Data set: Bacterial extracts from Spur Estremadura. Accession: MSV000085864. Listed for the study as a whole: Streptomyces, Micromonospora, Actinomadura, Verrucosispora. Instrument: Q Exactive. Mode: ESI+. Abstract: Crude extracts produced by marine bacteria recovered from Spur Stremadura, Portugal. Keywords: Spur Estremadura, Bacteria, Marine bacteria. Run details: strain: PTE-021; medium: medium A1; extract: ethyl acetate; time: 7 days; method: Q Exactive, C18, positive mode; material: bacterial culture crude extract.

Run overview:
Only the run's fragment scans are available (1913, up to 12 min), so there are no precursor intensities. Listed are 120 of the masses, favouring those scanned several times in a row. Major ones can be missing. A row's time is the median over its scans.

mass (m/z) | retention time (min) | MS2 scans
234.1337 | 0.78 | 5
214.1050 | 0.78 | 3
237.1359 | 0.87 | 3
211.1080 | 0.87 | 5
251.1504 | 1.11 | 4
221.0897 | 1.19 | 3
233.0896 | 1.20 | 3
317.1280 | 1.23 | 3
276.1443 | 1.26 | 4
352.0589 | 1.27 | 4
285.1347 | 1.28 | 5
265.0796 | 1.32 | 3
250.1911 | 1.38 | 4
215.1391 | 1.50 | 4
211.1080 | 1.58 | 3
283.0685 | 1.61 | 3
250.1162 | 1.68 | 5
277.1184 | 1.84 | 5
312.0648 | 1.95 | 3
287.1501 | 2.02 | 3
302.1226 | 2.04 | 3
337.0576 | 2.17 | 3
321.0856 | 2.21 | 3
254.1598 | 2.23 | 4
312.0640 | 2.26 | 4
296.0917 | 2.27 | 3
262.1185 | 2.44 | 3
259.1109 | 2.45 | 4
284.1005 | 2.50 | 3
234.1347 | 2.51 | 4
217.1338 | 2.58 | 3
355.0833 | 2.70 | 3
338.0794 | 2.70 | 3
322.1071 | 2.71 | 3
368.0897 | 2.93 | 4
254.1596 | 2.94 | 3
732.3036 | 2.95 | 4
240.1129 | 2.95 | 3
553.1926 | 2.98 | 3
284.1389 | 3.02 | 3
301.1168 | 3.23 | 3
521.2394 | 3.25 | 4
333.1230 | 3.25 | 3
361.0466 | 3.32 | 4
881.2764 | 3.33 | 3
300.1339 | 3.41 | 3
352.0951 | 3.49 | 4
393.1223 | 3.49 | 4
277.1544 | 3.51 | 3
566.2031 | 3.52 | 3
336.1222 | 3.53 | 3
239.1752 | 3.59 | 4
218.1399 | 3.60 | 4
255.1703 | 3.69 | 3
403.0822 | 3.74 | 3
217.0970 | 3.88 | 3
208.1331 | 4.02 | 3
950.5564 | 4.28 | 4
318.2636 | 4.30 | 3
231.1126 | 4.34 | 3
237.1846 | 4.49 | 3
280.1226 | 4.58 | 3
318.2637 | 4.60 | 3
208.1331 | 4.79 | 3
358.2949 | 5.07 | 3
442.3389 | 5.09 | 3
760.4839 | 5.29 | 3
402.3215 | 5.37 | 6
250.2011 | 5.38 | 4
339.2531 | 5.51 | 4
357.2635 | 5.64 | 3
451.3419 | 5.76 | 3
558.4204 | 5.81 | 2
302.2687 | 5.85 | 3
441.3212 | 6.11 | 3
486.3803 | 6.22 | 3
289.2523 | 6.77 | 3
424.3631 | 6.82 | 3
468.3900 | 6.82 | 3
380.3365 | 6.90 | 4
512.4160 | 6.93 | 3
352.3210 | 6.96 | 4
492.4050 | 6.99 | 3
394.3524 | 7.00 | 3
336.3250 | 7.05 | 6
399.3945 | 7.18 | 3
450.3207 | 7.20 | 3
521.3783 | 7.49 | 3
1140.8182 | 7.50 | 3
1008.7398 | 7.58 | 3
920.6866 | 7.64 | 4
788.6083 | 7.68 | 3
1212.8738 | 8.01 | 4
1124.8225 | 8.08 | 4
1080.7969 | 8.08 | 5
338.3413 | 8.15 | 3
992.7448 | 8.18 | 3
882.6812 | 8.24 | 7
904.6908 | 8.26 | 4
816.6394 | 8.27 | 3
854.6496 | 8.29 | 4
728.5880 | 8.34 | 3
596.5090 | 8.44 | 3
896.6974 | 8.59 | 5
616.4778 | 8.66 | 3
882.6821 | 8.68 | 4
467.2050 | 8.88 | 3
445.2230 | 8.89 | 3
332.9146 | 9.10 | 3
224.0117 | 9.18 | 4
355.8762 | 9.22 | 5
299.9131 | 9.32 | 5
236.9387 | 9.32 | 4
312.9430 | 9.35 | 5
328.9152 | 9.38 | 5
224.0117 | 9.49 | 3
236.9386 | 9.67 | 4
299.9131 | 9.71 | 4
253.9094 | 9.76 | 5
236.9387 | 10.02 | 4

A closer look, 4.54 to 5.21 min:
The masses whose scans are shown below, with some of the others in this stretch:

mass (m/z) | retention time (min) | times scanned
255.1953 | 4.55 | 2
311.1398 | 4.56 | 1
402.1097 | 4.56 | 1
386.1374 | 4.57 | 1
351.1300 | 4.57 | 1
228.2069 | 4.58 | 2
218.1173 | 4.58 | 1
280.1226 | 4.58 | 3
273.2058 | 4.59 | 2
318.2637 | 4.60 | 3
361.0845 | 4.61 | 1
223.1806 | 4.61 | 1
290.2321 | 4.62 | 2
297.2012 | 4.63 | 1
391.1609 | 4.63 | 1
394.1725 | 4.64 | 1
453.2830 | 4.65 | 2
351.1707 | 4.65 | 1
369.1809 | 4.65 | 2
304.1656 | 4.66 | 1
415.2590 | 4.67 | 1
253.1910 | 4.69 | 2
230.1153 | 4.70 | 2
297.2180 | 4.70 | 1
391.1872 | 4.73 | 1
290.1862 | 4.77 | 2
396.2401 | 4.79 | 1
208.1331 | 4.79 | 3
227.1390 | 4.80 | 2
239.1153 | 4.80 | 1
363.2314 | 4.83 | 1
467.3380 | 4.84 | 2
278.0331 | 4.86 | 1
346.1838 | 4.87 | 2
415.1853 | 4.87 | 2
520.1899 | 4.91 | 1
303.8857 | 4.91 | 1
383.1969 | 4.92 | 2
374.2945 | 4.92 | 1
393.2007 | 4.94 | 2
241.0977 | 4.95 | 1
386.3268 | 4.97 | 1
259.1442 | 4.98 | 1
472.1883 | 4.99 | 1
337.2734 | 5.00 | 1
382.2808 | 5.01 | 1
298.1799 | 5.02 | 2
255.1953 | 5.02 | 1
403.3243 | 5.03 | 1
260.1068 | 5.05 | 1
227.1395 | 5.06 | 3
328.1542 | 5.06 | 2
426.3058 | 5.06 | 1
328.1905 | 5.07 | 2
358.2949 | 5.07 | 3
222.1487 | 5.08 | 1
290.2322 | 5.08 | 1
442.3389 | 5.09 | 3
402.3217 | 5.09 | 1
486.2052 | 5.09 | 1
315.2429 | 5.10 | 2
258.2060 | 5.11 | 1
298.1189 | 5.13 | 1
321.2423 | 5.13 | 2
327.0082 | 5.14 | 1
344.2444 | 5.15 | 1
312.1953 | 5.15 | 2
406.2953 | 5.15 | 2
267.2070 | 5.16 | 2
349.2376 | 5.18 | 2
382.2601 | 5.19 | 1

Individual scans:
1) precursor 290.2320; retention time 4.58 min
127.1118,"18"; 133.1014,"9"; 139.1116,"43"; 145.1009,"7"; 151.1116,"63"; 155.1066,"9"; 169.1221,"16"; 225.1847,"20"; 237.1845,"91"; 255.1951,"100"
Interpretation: Ion C15H32NO4+, likely [M+NH4]+ of C15H28O4; structure open. (p = 0.97).
Fragment ions:
- 127.1118: C8H15O+
- 133.1014: C10H13+
- 139.1116: C9H15O+
- 145.1009: C11H13+
- 151.1116: C10H15O+
- 155.1066: C9H15O2+
- 225.1847: C14H25O2+
- 237.1845: C15H25O2+
- 255.1951: C15H27O3+

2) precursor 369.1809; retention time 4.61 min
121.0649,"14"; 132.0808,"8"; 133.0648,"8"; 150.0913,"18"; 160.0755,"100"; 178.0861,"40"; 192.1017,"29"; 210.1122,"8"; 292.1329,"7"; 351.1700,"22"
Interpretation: Ion C21H25N2O4+, likely [M+H]+ of C21H24N2O4; structure open. (p = 0.97).
Fragment ions:
- 121.0649: C8H9O+
- 132.0808: C9H10N+
- 133.0648: C9H9O+
- 150.0913: C9H12NO+
- 160.0755: C10H10NO+
- 178.0861: C10H12NO2+
- 192.1017: C11H14NO2+
- 210.1122: C11H16NO3+
- 292.1329: C19H18NO2+
- 351.1700: C21H23N2O3+

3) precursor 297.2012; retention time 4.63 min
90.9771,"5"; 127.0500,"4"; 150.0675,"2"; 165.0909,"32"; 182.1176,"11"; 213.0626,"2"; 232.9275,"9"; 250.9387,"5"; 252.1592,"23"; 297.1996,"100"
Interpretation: No confident match or formula.

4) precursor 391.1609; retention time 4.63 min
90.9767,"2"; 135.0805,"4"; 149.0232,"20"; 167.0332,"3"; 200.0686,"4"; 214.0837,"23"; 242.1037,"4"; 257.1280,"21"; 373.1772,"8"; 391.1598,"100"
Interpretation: By mass alone: 135.0805 C9H11O+. Ranked ion formulas (unconfirmed): C18H23N4O6+ 0.18.

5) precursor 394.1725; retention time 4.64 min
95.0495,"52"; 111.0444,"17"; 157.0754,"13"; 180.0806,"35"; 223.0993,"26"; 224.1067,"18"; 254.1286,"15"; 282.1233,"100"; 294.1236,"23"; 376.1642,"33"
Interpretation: By mass alone: 157.0754 C10H9N2+, 111.0444 C6H7O2+, 95.0495 C6H7O+.

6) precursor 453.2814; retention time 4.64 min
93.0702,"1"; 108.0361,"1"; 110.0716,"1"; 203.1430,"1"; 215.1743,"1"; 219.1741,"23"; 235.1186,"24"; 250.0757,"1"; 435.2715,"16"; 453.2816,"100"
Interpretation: Mass differences fit H2O to 435.2715.

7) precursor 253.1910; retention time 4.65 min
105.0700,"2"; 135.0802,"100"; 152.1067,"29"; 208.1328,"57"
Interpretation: Ion C14H25N2O2+, likely [M+NH4]+ of C14H21NO2; structure open. (p = 0.80).
Fragment ions:
- 135.0802: C9H11O+
- 152.1067: C9H14NO+
- 208.1328: C12H18NO2+

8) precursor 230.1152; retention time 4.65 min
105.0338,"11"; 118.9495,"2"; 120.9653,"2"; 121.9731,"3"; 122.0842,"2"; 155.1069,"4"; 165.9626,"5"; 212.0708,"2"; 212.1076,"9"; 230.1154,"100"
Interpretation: Ion formula C12H17NNaO2+; adduct and structure open. This ion alone may not settle the call.

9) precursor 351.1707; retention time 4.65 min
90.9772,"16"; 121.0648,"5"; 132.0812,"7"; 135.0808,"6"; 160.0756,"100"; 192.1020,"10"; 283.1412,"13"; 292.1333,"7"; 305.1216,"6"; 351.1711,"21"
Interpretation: Elutes with scan 2, and together they fit one molecule, C21H24N2O4, as [M+H]+ there and [M+H-H2O]+ here. The ion is then C21H23N2O3+.
Fragment ions:
- 121.0648: C8H9O+
- 132.0812: C9H10N+
- 135.0808: C9H11O+
- 160.0756: C10H10NO+
- 192.1020: C11H14NO2+
- 292.1333: C19H18NO2+
- 351.1711: precursor

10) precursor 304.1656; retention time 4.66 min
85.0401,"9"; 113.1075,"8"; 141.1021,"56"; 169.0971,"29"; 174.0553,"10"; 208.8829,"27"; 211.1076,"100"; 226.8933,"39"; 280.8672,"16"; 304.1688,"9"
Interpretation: Ion C16H22N3O3+, likely [M+H]+ of C16H21N3O3; structure open. (p = 0.93). Class: Carboxylic acids and derivatives.
Possible structures for C16H21N3O3 [M+H]+ (probability):
- CC(C)CC1NC(=O)C(CC(=O)Nc2ccccc2)NC1=O (in silico) 16%
- not listed 84%
Fragment ions:
- 85.0401: C3H5N2O+
- 113.1075: C6H13N2+
- 141.1021: C7H13N2O+
- 169.0971: C8H13N2O2+
- 174.0553: C10H8NO2+
- 211.1076: C10H15N2O3+
- 304.1688: precursor

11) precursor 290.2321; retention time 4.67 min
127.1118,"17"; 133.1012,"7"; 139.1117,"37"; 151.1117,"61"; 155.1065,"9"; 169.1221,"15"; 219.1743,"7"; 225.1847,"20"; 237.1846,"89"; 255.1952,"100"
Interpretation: Ion C15H32NO4+, likely [M+NH4]+ of C15H28O4; structure open. (p = 0.97).
Fragment ions:
- 127.1118: C8H15O+
- 133.1012: C10H13+
- 139.1117: C9H15O+
- 151.1117: C10H15O+
- 155.1065: C9H15O2+
- 219.1743: C15H23O+
- 225.1847: C14H25O2+
- 237.1846: C15H25O2+
- 255.1952: C15H27O3+

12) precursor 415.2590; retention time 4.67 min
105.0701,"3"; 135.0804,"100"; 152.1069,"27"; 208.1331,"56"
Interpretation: Ion formula C24H35N2O4+; adduct and structure open. (p = 0.95).
Fragment ions:
- 135.0804: C9H11O+
- 152.1069: C9H14NO+
- 208.1331: C12H18NO2+

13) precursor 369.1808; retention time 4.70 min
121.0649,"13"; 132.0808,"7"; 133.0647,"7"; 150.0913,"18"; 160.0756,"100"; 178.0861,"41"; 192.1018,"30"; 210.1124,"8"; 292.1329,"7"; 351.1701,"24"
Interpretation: Ion C21H25N2O4+, likely [M+H]+ of C21H24N2O4; structure open. (p = 0.97).
Fragment ions:
- 121.0649: C8H9O+
- 132.0808: C9H10N+
- 133.0647: C9H9O+
- 150.0913: C9H12NO+
- 160.0756: C10H10NO+
- 178.0861: C10H12NO2+
- 192.1018: C11H14NO2+
- 210.1124: C11H16NO3+
- 292.1329: C19H18NO2+
- 351.1701: C21H23N2O3+

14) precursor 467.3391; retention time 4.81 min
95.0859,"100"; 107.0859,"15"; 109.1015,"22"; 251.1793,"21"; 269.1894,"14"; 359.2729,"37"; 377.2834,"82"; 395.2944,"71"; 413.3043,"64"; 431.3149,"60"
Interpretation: Ion C27H47O6+, likely [M+H]+ of C27H46O6; structure open. (p = 0.80). Class: Steroids and steroid derivatives.
Fragment ions:
- 95.0859: C7H11+
- 107.0859: C8H11+
- 109.1015: C8H13+
- 251.1793: C19H23+
- 377.2834: C27H37O+
- 395.2944: C27H39O2+
- 413.3043: C27H41O3+
- 431.3149: C27H43O4+

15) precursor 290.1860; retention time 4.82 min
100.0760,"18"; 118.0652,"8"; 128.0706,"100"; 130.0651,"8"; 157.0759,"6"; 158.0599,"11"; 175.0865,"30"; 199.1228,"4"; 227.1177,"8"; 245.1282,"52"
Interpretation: Tentative composition C16H24N3O2+. (p = 0.76).
Fragment ions:
- 100.0760: C5H10NO+
- 118.0652: C8H8N+
- 128.0706: C6H10NO2+
- 130.0651: C9H8N+
- 157.0759: C10H9N2+
- 158.0599: C10H8NO+
- 175.0865: C10H11N2O+
- 227.1177: C14H15N2O+
- 245.1282: C14H17N2O2+

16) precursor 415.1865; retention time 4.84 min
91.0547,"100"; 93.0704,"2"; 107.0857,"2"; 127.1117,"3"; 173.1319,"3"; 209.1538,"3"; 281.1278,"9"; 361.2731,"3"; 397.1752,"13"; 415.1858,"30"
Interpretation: Ion C22H27N2O6+, likely [M+H]+ of C22H26N2O6; structure open. (p = 0.94).
Possible structures for C22H26N2O6 [M+H]+ (probability):
- Cc1cc2c(cc1C)n(CC(O)C(O)C(O)CO)c(=O)c(=O)n2Cc1ccccc1 22%
- not listed 78%
Fragment ions:
- 91.0547: C7H7+
- 281.1278: C17H17N2O2+
- 397.1752: C22H25N2O5+
- 415.1858: precursor

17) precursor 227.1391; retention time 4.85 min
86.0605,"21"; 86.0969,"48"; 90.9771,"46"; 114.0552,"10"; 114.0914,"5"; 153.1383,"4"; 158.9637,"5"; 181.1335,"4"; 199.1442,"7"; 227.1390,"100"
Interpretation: [M+H]+ of C11H18N2O3; a weak lead is cyclo(L-Leu-L-4-Hyp), CC(C)CC1NC(=O)C2CC(O)CN2C1=O or something close to it. (p = 0.54). Class: Carboxylic acids and derivatives.
Possible structures for C11H18N2O3 [M+H]+ (probability):
- cyclo(L-Leu-L-4-Hyp), CC(C)CC1NC(=O)C2CC(O)CN2C1=O 9%
- CCC(C)C1NC(=O)C2CC(O)CN2C1=O 3%
- not listed 88%
Fragment ions:
- 86.0605: C4H8NO+
- 86.0969: C5H12N+
- 114.0552: C5H8NO2+
- 114.0914: C6H12NO+
- 153.1383: C9H17N2+
- 181.1335: C10H17N2O+
- 199.1442: C10H19N2O2+
- 227.1390: precursor

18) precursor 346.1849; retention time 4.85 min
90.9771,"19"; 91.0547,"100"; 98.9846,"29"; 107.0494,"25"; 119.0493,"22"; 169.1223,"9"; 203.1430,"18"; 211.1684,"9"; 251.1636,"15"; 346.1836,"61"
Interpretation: By mass alone: 169.1223 C10H17O2+, 107.0494 C7H7O+, 91.0547 C7H7+. Often a marker: 91.0547 (benzyl or tropylium); isomers are possible. Ranked ion formulas (unconfirmed): C16H28NO7+ 0.13.

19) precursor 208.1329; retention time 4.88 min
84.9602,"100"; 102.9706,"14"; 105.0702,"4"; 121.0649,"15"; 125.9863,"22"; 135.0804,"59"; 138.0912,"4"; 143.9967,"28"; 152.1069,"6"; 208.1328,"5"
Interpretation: Ion formula C12H18NO2+; adduct and structure open. May be an in-source fragment. Some main peaks are unassigned, so the spectrum may be mixed.

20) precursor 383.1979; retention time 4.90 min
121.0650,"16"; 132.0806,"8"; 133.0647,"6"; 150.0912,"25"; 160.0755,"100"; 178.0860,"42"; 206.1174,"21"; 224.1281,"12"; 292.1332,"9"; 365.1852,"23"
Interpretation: Ion C22H27N2O4+, likely [M+H]+ of C22H26N2O4; structure open. (p = 0.94).
Fragment ions:
- 121.0650: C8H9O+
- 132.0806: C9H10N+
- 133.0647: C9H9O+
- 150.0912: C9H12NO+
- 160.0755: C10H10NO+
- 178.0860: C10H12NO2+
- 206.1174: C12H16NO2+
- 224.1281: C12H18NO3+
- 292.1332: C19H18NO2+
- 365.1852: C22H25N2O3+

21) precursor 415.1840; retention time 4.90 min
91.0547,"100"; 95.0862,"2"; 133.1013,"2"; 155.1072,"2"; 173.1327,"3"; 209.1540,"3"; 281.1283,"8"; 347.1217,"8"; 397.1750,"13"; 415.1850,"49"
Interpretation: Ion C22H27N2O6+, likely [M+H]+ of C22H26N2O6; structure open. (p = 0.94).
Possible structures for C22H26N2O6 [M+H]+ (probability):
- Cc1cc2c(cc1C)n(CC(O)C(O)C(O)CO)c(=O)c(=O)n2Cc1ccccc1 22%
- not listed 78%
Fragment ions:
- 91.0547: C7H7+
- 281.1283: C17H17N2O2+
- 397.1750: C22H25N2O5+
- 415.1850: precursor

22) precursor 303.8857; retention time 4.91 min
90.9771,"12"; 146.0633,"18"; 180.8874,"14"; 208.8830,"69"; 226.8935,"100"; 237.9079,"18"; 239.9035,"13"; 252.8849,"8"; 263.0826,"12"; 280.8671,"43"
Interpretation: Likely inorganic or metal-containing ion. (p = 0.80)

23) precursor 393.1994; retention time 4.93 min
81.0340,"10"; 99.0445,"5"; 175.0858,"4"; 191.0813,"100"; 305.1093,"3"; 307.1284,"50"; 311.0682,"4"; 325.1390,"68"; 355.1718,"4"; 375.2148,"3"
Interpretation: Ion C20H29N2O6+, likely [M+H]+ of C20H28N2O6; structure open. (p = 0.93). Class: Diazanaphthalenes.
Possible structures for C20H28N2O6 [M+H]+ (probability):
- CC(C)=CCn1c(=O)c(=O)n(CC(O)C(O)C(O)CO)c2cc(C)c(C)cc21 45%
- Hunanamycin A, Cc1cc2c3c(c1C)C(C)(C)CCn3c(=O)c(=O)n2CC(O)C(O)C(O)CO 26%
- not listed 29%
Fragment ions:
- 81.0340: C5H5O+
- 99.0445: C5H7O2+
- 191.0813: C10H11N2O2+
- 307.1284: C15H19N2O5+
- 325.1390: C15H21N2O6+

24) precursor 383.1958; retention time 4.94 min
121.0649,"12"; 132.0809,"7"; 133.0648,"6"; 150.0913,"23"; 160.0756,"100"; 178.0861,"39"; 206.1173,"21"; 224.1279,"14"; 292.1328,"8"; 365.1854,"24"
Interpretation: Ion C22H27N2O4+, likely [M+H]+ of C22H26N2O4; structure open. (p = 0.94).
Fragment ions:
- 121.0649: C8H9O+
- 132.0809: C9H10N+
- 133.0648: C9H9O+
- 150.0913: C9H12NO+
- 160.0756: C10H10NO+
- 178.0861: C10H12NO2+
- 206.1173: C12H16NO2+
- 224.1279: C12H18NO3+
- 292.1328: C19H18NO2+
- 365.1854: C22H25N2O3+

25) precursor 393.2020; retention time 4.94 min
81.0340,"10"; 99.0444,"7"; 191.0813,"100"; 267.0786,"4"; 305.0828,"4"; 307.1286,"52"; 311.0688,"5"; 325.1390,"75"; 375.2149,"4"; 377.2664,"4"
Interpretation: Ion C20H29N2O6+, likely [M+H]+ of C20H28N2O6; structure open. (p = 0.93). Class: Diazanaphthalenes.
Possible structures for C20H28N2O6 [M+H]+ (probability):
- CC(C)=CCn1c(=O)c(=O)n(CC(O)C(O)C(O)CO)c2cc(C)c(C)cc21 45%
- Hunanamycin A, Cc1cc2c3c(c1C)C(C)(C)CCn3c(=O)c(=O)n2CC(O)C(O)C(O)CO 26%
- not listed 29%
Fragment ions:
- 81.0340: C5H5O+
- 99.0444: C5H7O2+
- 191.0813: C10H11N2O2+
- 307.1286: C15H19N2O5+
- 325.1390: C15H21N2O6+

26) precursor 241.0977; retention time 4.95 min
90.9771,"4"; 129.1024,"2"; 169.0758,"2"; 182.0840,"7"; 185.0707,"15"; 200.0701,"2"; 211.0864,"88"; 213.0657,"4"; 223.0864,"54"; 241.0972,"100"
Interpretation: Ion C14H13N2O2+, likely [M+H]+ of C14H12N2O2; structure open. (p = 1.00).
Possible structures for C14H12N2O2 [M+H]+ (probability):
- 3-hydroxy-1-(9H-pyrido[3,4-b]indol-1-yl)propan-1-one, O=C(CCO)c1nccc2c1[nH]c1ccccc12 (in silico) 21%
- not listed 79%
Fragment ions:
- 185.0707: C11H9N2O+
- 211.0864: C13H11N2O+
- 213.0657: C12H9N2O2+
- 223.0864: C14H11N2O+
- 241.0972: precursor

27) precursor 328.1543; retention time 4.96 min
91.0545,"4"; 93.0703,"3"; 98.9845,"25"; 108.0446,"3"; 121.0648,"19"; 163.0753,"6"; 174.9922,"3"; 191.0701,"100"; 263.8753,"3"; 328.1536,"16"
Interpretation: Ion formula C19H22NO4+; adduct and structure open. (p = 1.00). Class: Cinnamic acids and derivatives.
Fragment ions:
- 121.0648: C8H9O+
- 163.0753: C10H11O2+
- 191.0701: C11H11O3+
- 328.1536: precursor

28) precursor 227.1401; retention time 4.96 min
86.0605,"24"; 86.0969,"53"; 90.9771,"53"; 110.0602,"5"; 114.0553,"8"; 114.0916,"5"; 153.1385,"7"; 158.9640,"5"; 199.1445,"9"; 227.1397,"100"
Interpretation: Ion formula C11H19N2O3+; adduct and structure open. (p = 0.98). Class: Carboxylic acids and derivatives.
Fragment ions:
- 86.0605: C4H8NO+
- 86.0969: C5H12N+
- 110.0602: C6H8NO+
- 114.0553: C5H8NO2+
- 114.0916: C6H12NO+
- 153.1385: C9H17N2+
- 199.1445: C10H19N2O2+
- 227.1397: precursor

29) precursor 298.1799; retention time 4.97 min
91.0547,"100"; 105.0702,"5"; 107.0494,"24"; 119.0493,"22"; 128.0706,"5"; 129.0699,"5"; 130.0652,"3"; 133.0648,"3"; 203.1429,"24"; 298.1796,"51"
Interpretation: Ion formula C19H24NO2+; adduct and structure open. (p = 0.98).
Fragment ions:
- 91.0547: C7H7+
- 105.0702: C8H9+
- 107.0494: C7H7O+
- 119.0493: C8H7O+
- 128.0706: C6H10NO2+
- 129.0699: C10H9+
- 203.1429: C14H19O+
- 298.1796: precursor

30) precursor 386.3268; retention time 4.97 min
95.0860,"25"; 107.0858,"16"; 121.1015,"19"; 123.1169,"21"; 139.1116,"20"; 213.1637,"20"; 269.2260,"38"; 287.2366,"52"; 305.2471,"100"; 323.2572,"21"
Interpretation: Tentative composition C22H44NO4+. (p = 0.77).
Fragment ions:
- 95.0860: C7H11+
- 107.0858: C8H11+
- 121.1015: C9H13+
- 123.1169: C9H15+
- 139.1116: C9H15O+
- 269.2260: C20H29+
- 287.2366: C20H31O+
- 305.2471: C20H33O2+
- 323.2572: C20H35O3+

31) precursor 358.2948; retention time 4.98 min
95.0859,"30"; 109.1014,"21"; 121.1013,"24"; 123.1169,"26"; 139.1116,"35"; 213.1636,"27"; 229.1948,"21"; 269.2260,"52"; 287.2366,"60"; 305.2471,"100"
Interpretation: Ion C20H40NO4+, likely [M+NH4]+ of C20H36O4; structure open. (p = 0.98).
Fragment ions:
- 95.0859: C7H11+
- 109.1014: C8H13+
- 121.1013: C9H13+
- 123.1169: C9H15+
- 139.1116: C9H15O+
- 229.1948: C17H25+
- 269.2260: C20H29+
- 287.2366: C20H31O+
- 305.2471: C20H33O2+

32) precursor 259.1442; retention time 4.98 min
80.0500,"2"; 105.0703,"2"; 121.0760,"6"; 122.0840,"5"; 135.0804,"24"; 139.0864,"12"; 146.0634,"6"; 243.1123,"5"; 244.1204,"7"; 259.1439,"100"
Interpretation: Tentative composition C15H19N2O2+. (p = 0.80).
Fragment ions:
- 80.0500: C5H6N+
- 105.0703: C8H9+
- 121.0760: C7H9N2+
- 122.0840: C7H10N2+•
- 135.0804: C9H11O+
- 139.0864: C7H11N2O+
- 243.1123: C14H15N2O2+
- 244.1204: C14H16N2O2+•
- 259.1439: precursor

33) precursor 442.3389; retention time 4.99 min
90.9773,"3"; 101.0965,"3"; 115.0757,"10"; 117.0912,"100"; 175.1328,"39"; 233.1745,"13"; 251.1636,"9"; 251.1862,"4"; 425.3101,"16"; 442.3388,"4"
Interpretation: Likely PPG (7), CC(O)COC(C)COC(C)COC(C)COC(C)COC(C)COC(C)CO (C21H44O8, [M+NH4]+). (p = 0.76). Class: Organooxygen compounds.
Possible structures for C21H44O8 [M+NH4]+ (probability):
- PPG (7), CC(O)COC(C)COC(C)COC(C)COC(C)COC(C)COC(C)CO 76%
- CC(O)COCC(C)OCC(C)OCC(C)OCC(C)OCC(C)OCC(C)O 4%
- not listed 20%
Fragment ions:
- 115.0757: C6H11O2+
- 117.0912: C6H13O2+
- 175.1328: C9H19O3+
- 233.1745: C12H25O4+
- 251.1862: C12H27O5+
- 425.3101: C21H45O8+
- 442.3388: precursor

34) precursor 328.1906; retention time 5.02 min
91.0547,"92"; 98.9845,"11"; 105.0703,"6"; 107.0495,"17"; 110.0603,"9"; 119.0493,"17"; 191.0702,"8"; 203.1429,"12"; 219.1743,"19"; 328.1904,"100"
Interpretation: Ion formula C20H26NO3+; adduct and structure open. (p = 0.98).
Fragment ions:
- 91.0547: C7H7+
- 105.0703: C8H9+
- 107.0495: C7H7O+
- 110.0603: C6H8NO+
- 119.0493: C8H7O+
- 191.0702: C11H11O3+
- 203.1429: C14H19O+
- 219.1743: C15H23O+
- 328.1904: precursor

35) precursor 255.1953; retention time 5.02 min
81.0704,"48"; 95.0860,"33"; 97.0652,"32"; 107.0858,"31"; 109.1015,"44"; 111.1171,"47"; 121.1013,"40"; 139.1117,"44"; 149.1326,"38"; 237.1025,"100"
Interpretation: By mass alone: 149.1326 C11H17+, 139.1117 C9H15O+, 121.1013 C9H13+, 111.1171 C8H15+, 109.1015 C8H13+, 107.0858 C8H11+, 97.0652 C6H9O+, 95.0860 C7H11+, 81.0704 C6H9+.

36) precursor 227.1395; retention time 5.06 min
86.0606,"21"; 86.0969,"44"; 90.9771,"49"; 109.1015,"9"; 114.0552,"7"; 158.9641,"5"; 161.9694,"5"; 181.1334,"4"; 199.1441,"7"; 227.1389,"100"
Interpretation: Ion formula C11H19N2O3+; adduct and structure open. (p = 1.00). Class: Carboxylic acids and derivatives.
Fragment ions:
- 86.0606: C4H8NO+
- 86.0969: C5H12N+
- 109.1015: C8H13+
- 114.0552: C5H8NO2+
- 181.1334: C10H17N2O+
- 199.1441: C10H19N2O2+
- 227.1389: precursor

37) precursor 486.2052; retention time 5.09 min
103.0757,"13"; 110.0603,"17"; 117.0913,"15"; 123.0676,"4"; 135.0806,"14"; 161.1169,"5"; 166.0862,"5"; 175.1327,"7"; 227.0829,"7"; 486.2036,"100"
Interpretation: By mass alone: 135.0806 C9H11O+, 117.0913 C6H13O2+, 110.0603 C6H8NO+, 103.0757 C5H11O2+. Ranked ion formulas (unconfirmed): C25H32N3O5S+ 0.36.

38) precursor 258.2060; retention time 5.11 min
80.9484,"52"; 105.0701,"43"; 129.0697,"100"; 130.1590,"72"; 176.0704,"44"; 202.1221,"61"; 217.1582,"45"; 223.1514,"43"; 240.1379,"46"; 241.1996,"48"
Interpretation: Tentative composition C14H28NO3+.

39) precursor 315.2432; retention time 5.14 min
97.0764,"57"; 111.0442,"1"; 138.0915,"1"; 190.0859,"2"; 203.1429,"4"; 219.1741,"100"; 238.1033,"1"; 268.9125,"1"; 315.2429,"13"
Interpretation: Tentative composition C20H31N2O+. (p = 0.82). Class: Benzene and substituted derivatives.
Fragment ions:
- 97.0764: C5H9N2+
- 219.1741: C15H23O+
- 315.2429: precursor

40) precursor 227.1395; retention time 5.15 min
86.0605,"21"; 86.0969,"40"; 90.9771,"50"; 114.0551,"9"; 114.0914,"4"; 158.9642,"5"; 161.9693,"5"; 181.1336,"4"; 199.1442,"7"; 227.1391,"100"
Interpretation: Ion C11H19N2O3+, likely [M+H]+ of C11H18N2O3; structure open. (p = 0.91). Class: Carboxylic acids and derivatives.
Possible structures for C11H18N2O3 [M+H]+ (probability):
- cyclo(L-Leu-L-4-Hyp), CC(C)CC1NC(=O)C2CC(O)CN2C1=O 9%
- CCC(C)C1NC(=O)C2CC(O)CN2C1=O 8%
- CC(C)CC1NC(=O)C2C(O)CCN2C1=O 7%
- CC(C)CC1N=C(O)C2CCC(O)N2C1=O 3%
- not listed 73%
Fragment ions:
- 86.0605: C4H8NO+
- 86.0969: C5H12N+
- 114.0551: C5H8NO2+
- 114.0914: C6H12NO+
- 181.1336: C10H17N2O+
- 199.1442: C10H19N2O2+
- 227.1391: precursor

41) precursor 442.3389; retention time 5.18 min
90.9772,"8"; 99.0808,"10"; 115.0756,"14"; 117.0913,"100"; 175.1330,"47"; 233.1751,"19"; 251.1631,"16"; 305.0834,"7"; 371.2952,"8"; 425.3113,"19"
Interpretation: Mass differences fit NH3 to 425.3113. By mass alone: 117.0913 C6H13O2+, 115.0756 C6H11O2+, 99.0808 C6H11O+.

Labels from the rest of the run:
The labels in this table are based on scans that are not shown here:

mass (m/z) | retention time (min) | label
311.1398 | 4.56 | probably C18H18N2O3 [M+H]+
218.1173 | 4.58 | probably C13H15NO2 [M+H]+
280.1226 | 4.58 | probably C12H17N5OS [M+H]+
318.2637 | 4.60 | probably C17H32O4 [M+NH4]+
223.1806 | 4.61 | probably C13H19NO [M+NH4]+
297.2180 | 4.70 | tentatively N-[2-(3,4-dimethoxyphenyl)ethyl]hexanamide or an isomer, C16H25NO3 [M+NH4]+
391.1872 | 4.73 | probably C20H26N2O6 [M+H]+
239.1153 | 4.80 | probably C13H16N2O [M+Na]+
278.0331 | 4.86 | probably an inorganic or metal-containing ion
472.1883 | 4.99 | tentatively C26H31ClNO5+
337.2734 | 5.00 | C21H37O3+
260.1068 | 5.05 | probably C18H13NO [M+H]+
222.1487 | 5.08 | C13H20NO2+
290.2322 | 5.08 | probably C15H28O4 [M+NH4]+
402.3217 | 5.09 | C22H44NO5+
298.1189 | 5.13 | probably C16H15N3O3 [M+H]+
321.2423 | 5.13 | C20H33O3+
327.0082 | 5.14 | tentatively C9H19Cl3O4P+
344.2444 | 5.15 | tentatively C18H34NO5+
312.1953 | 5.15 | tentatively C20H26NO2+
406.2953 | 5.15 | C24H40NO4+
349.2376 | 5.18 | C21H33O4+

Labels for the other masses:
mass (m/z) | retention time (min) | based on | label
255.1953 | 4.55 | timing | probably [M+H-H2O]+ of the molecule that gives 290.2321 (C15H28O4)
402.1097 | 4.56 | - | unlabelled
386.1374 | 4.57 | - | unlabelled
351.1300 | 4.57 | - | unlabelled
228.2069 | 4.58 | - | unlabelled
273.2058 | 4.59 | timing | probably [M+H]+ of the molecule that gives 290.2321 (C15H28O4)
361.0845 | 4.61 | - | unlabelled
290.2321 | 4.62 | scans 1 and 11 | probably C15H28O4 [M+NH4]+
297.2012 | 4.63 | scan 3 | unlabelled
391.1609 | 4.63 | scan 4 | unlabelled
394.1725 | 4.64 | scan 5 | unlabelled
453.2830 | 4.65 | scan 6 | unlabelled
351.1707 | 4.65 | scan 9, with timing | probably [M+H-H2O]+ of the molecule that gives 369.1809 (C21H24N2O4)
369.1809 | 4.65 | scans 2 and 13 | probably C21H24N2O4 [M+H]+
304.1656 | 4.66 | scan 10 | probably C16H21N3O3 [M+H]+
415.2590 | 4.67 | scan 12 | C24H35N2O4+
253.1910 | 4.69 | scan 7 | probably C14H21NO2 [M+NH4]+
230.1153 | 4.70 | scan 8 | probably C12H17NNaO2+
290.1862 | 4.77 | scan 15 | tentatively C16H24N3O2+
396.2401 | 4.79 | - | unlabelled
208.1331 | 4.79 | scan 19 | probably C12H18NO2+ (the spectrum may be mixed)
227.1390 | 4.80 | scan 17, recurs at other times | tentatively cyclo(L-Leu-L-4-Hyp) or an isomer, C11H18N2O3 [M+H]+ (perhaps background, or a peak's tail)
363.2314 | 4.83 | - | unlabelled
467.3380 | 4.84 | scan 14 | probably C27H46O6 [M+H]+
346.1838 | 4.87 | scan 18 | unlabelled
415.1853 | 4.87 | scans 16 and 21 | probably C22H26N2O6 [M+H]+
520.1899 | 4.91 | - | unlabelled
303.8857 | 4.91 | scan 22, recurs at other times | probably an inorganic or metal-containing ion (perhaps background, or a peak's tail)
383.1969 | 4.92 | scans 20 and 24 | probably C22H26N2O4 [M+H]+
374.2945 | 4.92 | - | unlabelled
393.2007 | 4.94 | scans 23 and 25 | probably C20H28N2O6 [M+H]+
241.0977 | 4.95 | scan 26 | probably C14H12N2O2 [M+H]+
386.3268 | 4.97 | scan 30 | tentatively C22H44NO4+
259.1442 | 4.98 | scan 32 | tentatively C15H19N2O2+
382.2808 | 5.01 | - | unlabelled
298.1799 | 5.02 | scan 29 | C19H24NO2+
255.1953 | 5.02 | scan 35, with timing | probably [M+H-H2O]+ of the molecule that gives 290.2322 (C15H28O4)
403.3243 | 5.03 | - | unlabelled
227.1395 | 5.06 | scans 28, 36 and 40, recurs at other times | probably C11H18N2O3 [M+H]+ (perhaps background, or a peak's tail)
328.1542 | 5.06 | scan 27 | C19H22NO4+
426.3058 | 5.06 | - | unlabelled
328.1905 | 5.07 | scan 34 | C20H26NO3+
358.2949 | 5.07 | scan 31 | probably C20H36O4 [M+NH4]+
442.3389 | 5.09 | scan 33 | likely PPG (7), C21H44O8 [M+NH4]+, usually a lab contaminant
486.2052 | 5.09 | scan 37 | unlabelled
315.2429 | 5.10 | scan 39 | tentatively C20H31N2O+
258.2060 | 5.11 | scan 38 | tentatively C14H28NO3+
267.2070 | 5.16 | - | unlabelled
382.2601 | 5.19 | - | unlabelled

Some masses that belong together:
- At 4.62 min, 3 masses probably come from one molecule, C15H28O4: 290.2321 [M+NH4]+, 273.2058 [M+H]+ and 255.1953 [M+H-H2O]+.
- At 4.65 min, 2 masses probably come from one molecule, C21H24N2O4: 369.1809 [M+H]+ and 351.1707 [M+H-H2O]+.
- At 5.08 min, 2 masses probably come from one molecule, C15H28O4: 290.2322 [M+NH4]+ and 255.1953 [M+H-H2O]+.